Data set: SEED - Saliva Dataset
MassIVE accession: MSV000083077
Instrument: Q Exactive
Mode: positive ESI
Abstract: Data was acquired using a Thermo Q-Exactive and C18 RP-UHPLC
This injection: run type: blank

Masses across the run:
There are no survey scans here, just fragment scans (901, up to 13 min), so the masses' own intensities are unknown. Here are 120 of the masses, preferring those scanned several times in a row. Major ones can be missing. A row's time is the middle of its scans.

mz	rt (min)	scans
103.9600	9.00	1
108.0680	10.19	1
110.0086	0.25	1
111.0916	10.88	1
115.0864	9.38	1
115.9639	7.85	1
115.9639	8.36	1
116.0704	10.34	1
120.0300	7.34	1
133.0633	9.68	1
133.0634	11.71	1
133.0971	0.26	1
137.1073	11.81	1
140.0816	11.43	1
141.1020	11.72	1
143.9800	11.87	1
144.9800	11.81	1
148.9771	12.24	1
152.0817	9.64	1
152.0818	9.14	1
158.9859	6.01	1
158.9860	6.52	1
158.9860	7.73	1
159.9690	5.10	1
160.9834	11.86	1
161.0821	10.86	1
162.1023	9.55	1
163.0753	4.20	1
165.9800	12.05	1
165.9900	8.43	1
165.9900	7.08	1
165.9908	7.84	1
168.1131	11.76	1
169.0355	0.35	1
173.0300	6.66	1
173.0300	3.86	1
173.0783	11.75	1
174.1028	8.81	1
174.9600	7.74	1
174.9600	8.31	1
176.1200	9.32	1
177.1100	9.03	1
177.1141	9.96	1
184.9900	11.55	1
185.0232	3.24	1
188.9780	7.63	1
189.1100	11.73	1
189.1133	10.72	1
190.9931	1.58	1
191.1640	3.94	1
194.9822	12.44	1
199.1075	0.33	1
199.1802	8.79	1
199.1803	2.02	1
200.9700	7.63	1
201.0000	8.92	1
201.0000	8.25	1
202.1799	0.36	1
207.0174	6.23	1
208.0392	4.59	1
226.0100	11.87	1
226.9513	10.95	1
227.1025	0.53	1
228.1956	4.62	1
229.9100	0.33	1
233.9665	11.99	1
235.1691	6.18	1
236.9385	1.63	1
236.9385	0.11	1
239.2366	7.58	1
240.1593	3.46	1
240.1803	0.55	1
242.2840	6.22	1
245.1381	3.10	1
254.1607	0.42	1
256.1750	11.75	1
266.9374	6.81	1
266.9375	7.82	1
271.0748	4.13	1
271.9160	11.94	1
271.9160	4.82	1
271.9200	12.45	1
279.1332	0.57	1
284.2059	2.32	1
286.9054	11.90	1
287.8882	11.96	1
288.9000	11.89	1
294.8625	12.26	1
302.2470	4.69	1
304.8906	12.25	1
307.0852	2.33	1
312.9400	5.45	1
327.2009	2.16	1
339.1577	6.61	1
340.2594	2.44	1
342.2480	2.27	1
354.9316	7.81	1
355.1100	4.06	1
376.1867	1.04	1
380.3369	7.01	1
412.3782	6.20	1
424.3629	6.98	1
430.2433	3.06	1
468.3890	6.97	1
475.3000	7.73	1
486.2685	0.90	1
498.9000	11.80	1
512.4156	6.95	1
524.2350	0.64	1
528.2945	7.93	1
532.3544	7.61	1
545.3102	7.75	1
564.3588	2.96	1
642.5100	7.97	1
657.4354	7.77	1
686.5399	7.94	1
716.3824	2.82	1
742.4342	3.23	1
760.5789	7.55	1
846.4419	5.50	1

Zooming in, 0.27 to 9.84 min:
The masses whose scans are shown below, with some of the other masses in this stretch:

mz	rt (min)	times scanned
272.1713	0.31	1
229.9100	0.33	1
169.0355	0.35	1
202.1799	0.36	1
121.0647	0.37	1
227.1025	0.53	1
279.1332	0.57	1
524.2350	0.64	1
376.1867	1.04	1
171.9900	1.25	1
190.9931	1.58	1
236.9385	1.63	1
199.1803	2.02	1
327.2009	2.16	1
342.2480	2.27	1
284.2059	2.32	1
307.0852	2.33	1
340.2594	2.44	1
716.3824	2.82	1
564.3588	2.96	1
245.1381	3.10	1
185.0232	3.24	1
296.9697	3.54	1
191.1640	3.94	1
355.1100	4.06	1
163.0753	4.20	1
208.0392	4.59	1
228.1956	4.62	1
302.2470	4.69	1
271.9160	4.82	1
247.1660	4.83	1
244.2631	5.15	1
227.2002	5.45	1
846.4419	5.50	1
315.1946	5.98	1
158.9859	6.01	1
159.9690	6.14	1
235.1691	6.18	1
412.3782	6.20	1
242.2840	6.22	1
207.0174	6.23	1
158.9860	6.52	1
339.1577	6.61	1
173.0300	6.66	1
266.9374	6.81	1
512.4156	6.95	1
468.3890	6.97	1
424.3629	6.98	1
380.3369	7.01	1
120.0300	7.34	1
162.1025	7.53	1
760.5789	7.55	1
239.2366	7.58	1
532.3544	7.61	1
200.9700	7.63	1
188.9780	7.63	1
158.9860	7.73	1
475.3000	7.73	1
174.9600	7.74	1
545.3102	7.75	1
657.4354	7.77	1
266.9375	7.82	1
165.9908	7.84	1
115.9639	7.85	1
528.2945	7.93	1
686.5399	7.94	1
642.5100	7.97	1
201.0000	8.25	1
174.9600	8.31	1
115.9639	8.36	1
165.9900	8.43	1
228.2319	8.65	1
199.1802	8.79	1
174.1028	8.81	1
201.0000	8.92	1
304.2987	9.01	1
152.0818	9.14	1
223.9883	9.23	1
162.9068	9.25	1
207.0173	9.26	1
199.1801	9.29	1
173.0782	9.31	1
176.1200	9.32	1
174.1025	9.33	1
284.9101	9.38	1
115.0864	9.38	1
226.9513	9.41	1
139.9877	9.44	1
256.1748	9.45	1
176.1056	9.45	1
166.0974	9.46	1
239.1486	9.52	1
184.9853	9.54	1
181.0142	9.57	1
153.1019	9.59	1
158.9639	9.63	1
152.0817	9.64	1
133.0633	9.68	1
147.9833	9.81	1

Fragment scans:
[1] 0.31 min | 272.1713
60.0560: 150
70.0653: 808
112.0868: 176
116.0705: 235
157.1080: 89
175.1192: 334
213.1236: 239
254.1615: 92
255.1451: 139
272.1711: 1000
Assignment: Likely formula C11H21N5O3 ([M+H]+, ion C11H22N5O3+).
Peak assignments: 70.0653 C4H8N+; 112.0868 C5H10N3+; 116.0705 C5H10NO2+; 157.1080 C6H13N4O+; 175.1192 C6H15N4O2+ loss of C5H7NO; 213.1236 C10H17N2O3+ loss of CH5N3; 254.1615 C11H20N5O2+ loss of H2O; 255.1451 C11H19N4O3+ loss of NH3; 272.1711 C11H22N5O3+ precursor
Ranked candidates for C11H21N5O3 [M+H]+: NC(N)=NCCCC(N)C(=O)N1CCCC1C(=O)O, p=0.26; Prolylarginine, N=C(N)NCCCC(NC(=O)C1CCCN1)C(=O)O, p=0.11; something else, p=0.63

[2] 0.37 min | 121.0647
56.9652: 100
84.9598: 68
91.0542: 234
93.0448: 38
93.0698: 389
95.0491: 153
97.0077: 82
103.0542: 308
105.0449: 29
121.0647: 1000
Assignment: Ion formula C8H9O+; adduct and structure open. This scan alone may not settle the call.
Peak assignments: 91.0542 C7H7+ loss of CH2O; 93.0698 C7H9+ loss of CO; 95.0491 C6H7O+ loss of C2H2; 103.0542 C8H7+ loss of H2O; 121.0647 C8H9O+ precursor

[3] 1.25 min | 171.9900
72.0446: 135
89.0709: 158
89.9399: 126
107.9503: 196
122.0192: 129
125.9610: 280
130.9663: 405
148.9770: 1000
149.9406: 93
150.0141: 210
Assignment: Probably not a sample metabolite as such: iron adduct ion, FeC2H9N2O2Na+.

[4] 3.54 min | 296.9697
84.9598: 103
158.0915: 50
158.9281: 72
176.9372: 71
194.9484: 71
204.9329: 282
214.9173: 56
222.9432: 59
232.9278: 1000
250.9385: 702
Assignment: Reads as inorganic or metal-containing ion.

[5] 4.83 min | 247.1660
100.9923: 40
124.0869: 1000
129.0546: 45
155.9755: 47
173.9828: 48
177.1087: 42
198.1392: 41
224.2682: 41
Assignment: The ion at 124.0869 would be the monomer if this is a proton-bound dimer. By mass alone: 124.0869 C6H10N3+. Formula candidates: C12H19N6+, score 0.08.

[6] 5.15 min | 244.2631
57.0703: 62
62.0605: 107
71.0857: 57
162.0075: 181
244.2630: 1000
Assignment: Likely formula C15H33NO ([M+H]+, ion C15H34NO+).
Peak assignments: 57.0703 C4H9+; 62.0605 C2H8NO+; 71.0857 C5H11+; 244.2630 C15H34NO+ precursor
Ranked candidates for C15H33NO [M+H]+: 2-(tridecan-2-ylamino)ethanol, CCCCCCCCCCCC(C)NCCO, p=0.48; 2-tridecoxyethanamine, CCCCCCCCCCCCCOCCN, p=0.04; something else, p=0.48

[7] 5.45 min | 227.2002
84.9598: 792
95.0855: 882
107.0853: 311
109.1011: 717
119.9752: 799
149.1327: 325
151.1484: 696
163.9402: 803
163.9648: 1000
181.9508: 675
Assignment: Likely formula C14H26O2 ([M+H]+, ion C14H27O2+). Some main peaks are unassigned, so the spectrum may be mixed.

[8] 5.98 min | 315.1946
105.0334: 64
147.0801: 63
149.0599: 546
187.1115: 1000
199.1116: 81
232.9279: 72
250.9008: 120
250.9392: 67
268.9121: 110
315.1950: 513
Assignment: [M+H]+ of C20H26O3; best candidate, uncertain: CC(C)c1ccc2c(c1)C(=O)CC1C(C)(C(=O)O)CCCC21C.
Peak assignments: 105.0334 C7H5O+; 147.0801 C10H11O+; 149.0599 C9H9O2+; 187.1115 C13H15O+; 199.1116 C14H15O+; 315.1950 C20H27O3+ precursor
Ranked candidates for C20H26O3 [M+H]+: CC(C)c1ccc2c(c1)C(=O)CC1C(C)(C(=O)O)CCCC21C, p=0.65; CC(C)c1ccc2c(c1)CC(=O)C1C(C)(C(=O)O)CCCC21C, p=0.05; CC(C)c1ccc2c(c1)C(=O)CC1(C)C(C(=O)O)CCCC21C, p=0.04; CC(C)c1ccc2c(c1)C(=O)CC1C(C)(OC=O)CCCC21C, p=0.03; something else, p=0.23

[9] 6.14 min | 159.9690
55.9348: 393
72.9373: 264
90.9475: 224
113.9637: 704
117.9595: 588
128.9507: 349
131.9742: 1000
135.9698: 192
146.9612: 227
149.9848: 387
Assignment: Reads as inorganic or metal-containing ion.

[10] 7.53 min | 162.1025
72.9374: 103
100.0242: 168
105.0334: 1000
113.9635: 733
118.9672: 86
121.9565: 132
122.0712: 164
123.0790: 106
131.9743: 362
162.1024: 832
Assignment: Ion formula probably C9H12N3+. This spectrum alone may not be enough to confirm it.

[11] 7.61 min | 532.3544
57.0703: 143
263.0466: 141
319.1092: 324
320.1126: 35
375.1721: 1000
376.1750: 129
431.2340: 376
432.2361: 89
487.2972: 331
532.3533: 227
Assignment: Mass differences fit C2H7N to 487.2972. By mass alone: 57.0703 C4H9+. Formula candidates: C31H51NO4P+, score 0.32.

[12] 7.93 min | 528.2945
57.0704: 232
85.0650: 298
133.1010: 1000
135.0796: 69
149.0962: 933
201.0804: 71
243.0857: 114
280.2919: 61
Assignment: By mass alone: 149.0962 C10H13O+, 133.1010 C10H13+, 85.0650 C5H9O+, 57.0704 C4H9+.

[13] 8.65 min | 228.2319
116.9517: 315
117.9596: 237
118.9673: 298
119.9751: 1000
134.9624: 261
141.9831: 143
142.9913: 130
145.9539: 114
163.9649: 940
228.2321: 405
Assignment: Reads as inorganic or metal-containing ion.

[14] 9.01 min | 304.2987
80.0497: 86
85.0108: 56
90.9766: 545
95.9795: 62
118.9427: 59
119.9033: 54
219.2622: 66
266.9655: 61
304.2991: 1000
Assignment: Ion formula C21H38N+; adduct and structure open. This scan alone may not settle the call.

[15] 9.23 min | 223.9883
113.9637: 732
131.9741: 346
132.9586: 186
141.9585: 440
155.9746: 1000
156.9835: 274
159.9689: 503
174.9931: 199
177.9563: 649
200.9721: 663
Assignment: Reads as inorganic or metal-containing ion.

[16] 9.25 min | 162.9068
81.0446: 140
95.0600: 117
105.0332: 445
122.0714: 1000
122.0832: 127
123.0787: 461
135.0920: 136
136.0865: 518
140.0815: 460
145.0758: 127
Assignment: Unassigned.

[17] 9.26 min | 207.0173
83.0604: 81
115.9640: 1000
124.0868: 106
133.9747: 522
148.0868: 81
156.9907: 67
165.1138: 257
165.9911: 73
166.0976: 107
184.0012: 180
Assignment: By mass alone: 83.0604 C4H7N2+.

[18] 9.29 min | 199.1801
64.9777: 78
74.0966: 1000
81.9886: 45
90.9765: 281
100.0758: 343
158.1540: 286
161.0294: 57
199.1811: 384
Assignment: Likely formula C11H22N2O ([M+H]+, ion C11H23N2O+). Likely class: Organic carbonic acids and derivatives.
Peak assignments: 74.0966 C4H12N+; 100.0758 C5H10NO+ loss of C6H13N; 158.1540 C9H20NO+ loss of C2H3N; 199.1811 C11H23N2O+ precursor
Ranked candidates for C11H22N2O [M+H]+: 3-cyclohexyl-1,1-diethylurea, CCN(CC)C(=O)NC1CCCCC1, p=0.20; something else, p=0.80

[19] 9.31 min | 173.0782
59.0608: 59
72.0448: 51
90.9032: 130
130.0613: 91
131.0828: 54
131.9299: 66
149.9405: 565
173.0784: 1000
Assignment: Reads as inorganic or metal-containing ion. This scan alone may not settle the call.

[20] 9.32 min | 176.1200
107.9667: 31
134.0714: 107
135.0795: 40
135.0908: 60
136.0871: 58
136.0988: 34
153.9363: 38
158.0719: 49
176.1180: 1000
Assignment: Ion formula probably C10H14N3+.
Peak assignments: 134.0714 C7H8N3+ loss of C3H6; 135.0795 C7H9N3+•; 135.0908 C8H11N2+ loss of C2H3N; 136.0871 C7H10N3+ loss of C3H4; 136.0988 C8H12N2+•; 176.1180 C10H14N3+ precursor

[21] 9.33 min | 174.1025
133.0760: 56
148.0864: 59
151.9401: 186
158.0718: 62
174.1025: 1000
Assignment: Ion formula probably C10H12N3+. This scan alone may not settle the call.

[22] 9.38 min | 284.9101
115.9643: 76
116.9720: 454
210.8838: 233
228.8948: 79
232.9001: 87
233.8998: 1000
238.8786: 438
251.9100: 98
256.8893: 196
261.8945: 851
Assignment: Reads as inorganic or metal-containing ion.

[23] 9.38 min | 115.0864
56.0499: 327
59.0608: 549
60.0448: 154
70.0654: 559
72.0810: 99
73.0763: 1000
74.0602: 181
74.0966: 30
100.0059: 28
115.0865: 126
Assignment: Likely formula C5H10N2O ([M+H]+, ion C5H11N2O+).
Peak assignments: 56.0499 C3H6N+ loss of C2H5NO; 59.0608 C2H7N2+ loss of C3H4O; 60.0448 C2H6NO+ loss of C3H5N; 70.0654 C4H8N+ loss of CH3NO; 72.0810 C4H10N+ loss of HNCO; 73.0763 C3H9N2+ loss of C2H2O; 74.0602 C3H8NO+ loss of C2H3N; 115.0865 C5H11N2O+ precursor
Ranked candidates for C5H10N2O [M+H]+: N-ethanimidoyl-N-methylacetamide, CC(=N)N(C)C(C)=O, p=0.10; something else, p=0.90

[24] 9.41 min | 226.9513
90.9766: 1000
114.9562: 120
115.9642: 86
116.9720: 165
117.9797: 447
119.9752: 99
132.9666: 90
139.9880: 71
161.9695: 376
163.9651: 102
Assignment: Reads as salt cluster ion.

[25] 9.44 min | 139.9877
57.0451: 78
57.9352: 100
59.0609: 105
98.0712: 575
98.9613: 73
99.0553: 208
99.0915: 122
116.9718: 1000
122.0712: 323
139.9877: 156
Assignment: Probably not a sample metabolite as such: nickel adduct ion, NiC4H6N2+.

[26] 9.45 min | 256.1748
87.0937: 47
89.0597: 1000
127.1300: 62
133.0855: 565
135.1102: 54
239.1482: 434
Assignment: Likely pentaethylene glycol, OCCOCCOCCOCCOCCO or a close isomer (C10H22O6, [M+NH4]+).
Peak assignments: 89.0597 C4H9O2+; 133.0855 C6H13O3+; 239.1482 C10H23O6+ loss of NH3
Ranked candidates for C10H22O6 [M+NH4]+: pentaethylene glycol, OCCOCCOCCOCCOCCO, p=0.45; something else, p=0.55

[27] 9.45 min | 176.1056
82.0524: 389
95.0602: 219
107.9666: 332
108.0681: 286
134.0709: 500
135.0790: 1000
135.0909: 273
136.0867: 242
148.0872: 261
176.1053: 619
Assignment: By mass alone: 136.0867 C7H10N3+, 135.0909 C8H11N2+, 134.0709 C7H8N3+.

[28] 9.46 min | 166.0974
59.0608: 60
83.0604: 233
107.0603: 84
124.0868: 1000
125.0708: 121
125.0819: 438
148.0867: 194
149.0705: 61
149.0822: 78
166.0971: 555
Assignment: Likely formula C8H11N3O ([M+H]+, ion C8H12N3O+).
Peak assignments: 59.0608 C2H7N2+; 83.0604 C4H7N2+ loss of C4H5NO; 107.0603 C6H7N2+ loss of C2H5NO; 124.0868 C6H10N3+ loss of C2H2O; 125.0708 C6H9N2O+ loss of C2H3N; 148.0867 C8H10N3+ loss of H2O; 149.0705 C8H9N2O+ loss of NH3; 166.0971 C8H12N3O+ precursor
Ranked candidates for C8H11N3O [M+H]+: N-(2,5-dimethylpyrimidin-4-yl)acetamide, CC(=O)Nc1nc(C)ncc1C (in silico), p=0.09; CC(=O)Nc1cnc(C)nc1C (in silico), p=0.04; CC(=O)Nc1nc(C)cnc1C (in silico), p=0.04; something else, p=0.83

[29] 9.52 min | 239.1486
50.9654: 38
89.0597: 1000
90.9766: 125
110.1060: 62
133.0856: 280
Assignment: Comes out with scan 26, and the two masses fit one molecule, C10H22O6, as [M+NH4]+ there and [M+H]+ here. [M+H]+ of C10H22O6; best candidate, uncertain: pentaethylene glycol, OCCOCCOCCOCCOCCO.
Peak assignments: 89.0597 C4H9O2+; 133.0856 C6H13O3+
Ranked candidates for C10H22O6 [M+H]+: pentaethylene glycol, OCCOCCOCCOCCOCCO, p=0.67; something else, p=0.33

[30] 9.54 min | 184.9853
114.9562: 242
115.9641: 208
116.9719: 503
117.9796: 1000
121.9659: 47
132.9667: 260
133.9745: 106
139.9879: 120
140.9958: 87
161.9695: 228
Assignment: Reads as inorganic or metal-containing ion.

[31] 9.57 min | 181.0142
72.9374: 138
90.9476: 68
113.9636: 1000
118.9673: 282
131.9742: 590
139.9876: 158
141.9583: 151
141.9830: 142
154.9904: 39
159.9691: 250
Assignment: Reads as inorganic or metal-containing ion.

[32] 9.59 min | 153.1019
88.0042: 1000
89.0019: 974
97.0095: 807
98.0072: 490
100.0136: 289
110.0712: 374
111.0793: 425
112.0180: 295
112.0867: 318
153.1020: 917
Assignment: By mass alone: 112.0867 C5H10N3+, 110.0712 C5H8N3+.

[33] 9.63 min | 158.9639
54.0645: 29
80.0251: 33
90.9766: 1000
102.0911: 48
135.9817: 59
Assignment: Reads as salt cluster ion.

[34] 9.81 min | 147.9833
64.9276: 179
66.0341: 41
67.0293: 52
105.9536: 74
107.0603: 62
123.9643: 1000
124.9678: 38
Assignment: Reads as inorganic or metal-containing ion.

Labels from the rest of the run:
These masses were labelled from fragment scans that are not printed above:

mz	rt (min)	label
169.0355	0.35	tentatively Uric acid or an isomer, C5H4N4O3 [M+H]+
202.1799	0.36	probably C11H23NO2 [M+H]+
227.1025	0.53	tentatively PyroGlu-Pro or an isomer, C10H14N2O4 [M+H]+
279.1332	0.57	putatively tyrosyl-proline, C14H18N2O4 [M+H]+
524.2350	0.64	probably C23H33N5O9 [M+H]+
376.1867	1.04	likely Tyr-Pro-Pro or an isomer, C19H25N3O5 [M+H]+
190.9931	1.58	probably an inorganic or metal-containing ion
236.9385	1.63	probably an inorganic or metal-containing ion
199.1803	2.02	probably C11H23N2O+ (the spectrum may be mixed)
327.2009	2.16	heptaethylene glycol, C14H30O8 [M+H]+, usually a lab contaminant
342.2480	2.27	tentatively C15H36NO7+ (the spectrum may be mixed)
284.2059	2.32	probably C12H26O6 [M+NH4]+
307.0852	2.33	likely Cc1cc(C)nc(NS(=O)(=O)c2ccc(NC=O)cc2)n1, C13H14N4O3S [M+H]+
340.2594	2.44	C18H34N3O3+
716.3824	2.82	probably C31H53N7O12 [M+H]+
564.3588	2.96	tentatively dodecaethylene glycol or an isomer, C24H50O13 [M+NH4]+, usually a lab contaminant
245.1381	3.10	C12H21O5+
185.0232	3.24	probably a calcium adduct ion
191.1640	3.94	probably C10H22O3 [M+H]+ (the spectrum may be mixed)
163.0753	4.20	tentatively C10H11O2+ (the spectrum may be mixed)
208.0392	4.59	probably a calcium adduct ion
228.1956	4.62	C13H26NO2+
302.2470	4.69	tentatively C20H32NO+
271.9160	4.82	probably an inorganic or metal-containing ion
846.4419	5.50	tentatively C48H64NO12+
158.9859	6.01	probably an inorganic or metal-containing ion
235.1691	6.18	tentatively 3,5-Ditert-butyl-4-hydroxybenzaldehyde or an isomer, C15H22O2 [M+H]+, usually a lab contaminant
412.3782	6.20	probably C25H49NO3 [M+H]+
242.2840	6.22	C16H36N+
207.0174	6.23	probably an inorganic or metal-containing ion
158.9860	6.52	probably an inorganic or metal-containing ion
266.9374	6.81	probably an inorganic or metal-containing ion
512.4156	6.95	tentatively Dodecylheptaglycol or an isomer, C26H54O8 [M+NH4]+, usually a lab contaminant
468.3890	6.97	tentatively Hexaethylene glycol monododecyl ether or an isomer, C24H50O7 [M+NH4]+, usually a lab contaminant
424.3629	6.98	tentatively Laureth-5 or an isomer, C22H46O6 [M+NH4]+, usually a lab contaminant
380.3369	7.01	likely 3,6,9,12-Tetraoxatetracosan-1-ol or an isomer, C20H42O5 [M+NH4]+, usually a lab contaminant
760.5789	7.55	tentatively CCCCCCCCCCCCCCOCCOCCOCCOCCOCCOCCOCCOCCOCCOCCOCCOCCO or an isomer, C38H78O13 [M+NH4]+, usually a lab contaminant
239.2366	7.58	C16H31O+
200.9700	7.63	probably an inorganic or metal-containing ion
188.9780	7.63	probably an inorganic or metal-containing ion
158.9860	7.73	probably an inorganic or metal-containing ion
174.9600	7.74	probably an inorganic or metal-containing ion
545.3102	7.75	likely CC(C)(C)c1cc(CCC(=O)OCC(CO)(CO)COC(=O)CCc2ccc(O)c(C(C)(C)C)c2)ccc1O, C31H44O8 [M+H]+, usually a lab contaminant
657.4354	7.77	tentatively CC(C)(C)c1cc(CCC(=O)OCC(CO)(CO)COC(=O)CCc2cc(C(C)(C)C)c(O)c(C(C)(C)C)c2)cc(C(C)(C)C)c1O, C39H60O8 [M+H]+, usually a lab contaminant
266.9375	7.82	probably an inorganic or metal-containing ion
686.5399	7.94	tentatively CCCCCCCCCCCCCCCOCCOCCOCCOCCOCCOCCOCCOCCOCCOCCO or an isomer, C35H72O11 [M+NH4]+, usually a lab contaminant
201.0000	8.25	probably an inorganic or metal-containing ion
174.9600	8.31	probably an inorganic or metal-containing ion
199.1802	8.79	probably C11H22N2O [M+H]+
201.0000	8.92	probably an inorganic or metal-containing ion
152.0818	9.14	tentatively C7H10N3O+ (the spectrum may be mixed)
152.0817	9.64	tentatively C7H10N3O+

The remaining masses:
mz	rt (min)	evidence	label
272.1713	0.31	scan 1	probably C11H21N5O3 [M+H]+
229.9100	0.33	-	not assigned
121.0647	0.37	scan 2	probably C8H9O+
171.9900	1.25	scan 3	probably an iron adduct ion
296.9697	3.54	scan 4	probably an inorganic or metal-containing ion
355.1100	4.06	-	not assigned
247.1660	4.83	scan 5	not assigned
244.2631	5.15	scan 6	probably C15H33NO [M+H]+
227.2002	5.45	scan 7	probably C14H26O2 [M+H]+ (the spectrum may be mixed)
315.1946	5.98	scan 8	tentatively CC(C)c1ccc2c(c1)C(=O)CC1C(C)(C(=O)O)CCCC21C, C20H26O3 [M+H]+
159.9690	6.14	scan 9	probably an inorganic or metal-containing ion
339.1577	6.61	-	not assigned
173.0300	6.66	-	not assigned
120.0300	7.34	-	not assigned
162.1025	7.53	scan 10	tentatively C9H12N3+
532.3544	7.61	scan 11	not assigned
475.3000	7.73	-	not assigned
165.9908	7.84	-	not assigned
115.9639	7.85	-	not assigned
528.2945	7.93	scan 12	not assigned
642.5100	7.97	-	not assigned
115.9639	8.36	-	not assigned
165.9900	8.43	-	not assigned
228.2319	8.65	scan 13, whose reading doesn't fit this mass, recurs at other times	not assigned (perhaps background, or a peak's tail)
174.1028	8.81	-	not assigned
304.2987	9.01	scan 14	probably C21H38N+
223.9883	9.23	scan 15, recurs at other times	probably an inorganic or metal-containing ion (perhaps background, or a peak's tail)
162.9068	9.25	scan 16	not assigned
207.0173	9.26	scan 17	not assigned
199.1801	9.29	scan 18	probably C11H22N2O [M+H]+
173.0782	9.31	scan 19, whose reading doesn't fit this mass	not assigned
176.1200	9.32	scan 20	tentatively C10H14N3+
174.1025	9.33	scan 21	tentatively C10H12N3+
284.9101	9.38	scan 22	probably an inorganic or metal-containing ion
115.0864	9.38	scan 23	probably C5H10N2O [M+H]+
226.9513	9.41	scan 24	probably a salt cluster ion
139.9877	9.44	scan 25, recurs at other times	probably a nickel adduct ion (perhaps background, or a peak's tail)
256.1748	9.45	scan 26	likely pentaethylene glycol or an isomer, C10H22O6 [M+NH4]+, usually a lab contaminant
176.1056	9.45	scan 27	not assigned
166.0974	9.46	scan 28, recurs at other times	probably C8H11N3O [M+H]+ (perhaps background, or a peak's tail)
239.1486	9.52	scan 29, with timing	probably [M+H]+ of the molecule that gives 256.1748 (likely pentaethylene glycol or an isomer), usually a lab contaminant
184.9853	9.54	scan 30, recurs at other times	probably an inorganic or metal-containing ion (perhaps background, or a peak's tail)
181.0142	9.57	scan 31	probably an inorganic or metal-containing ion
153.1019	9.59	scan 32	not assigned
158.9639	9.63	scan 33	probably a salt cluster ion
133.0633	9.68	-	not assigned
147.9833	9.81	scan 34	probably an inorganic or metal-containing ion

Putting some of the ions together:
- At 9.45 min, 2 masses probably come from one molecule, likely pentaethylene glycol or an isomer (C10H22O6), usually a lab contaminant: 256.1748 [M+NH4]+ and 239.1486 [M+H]+.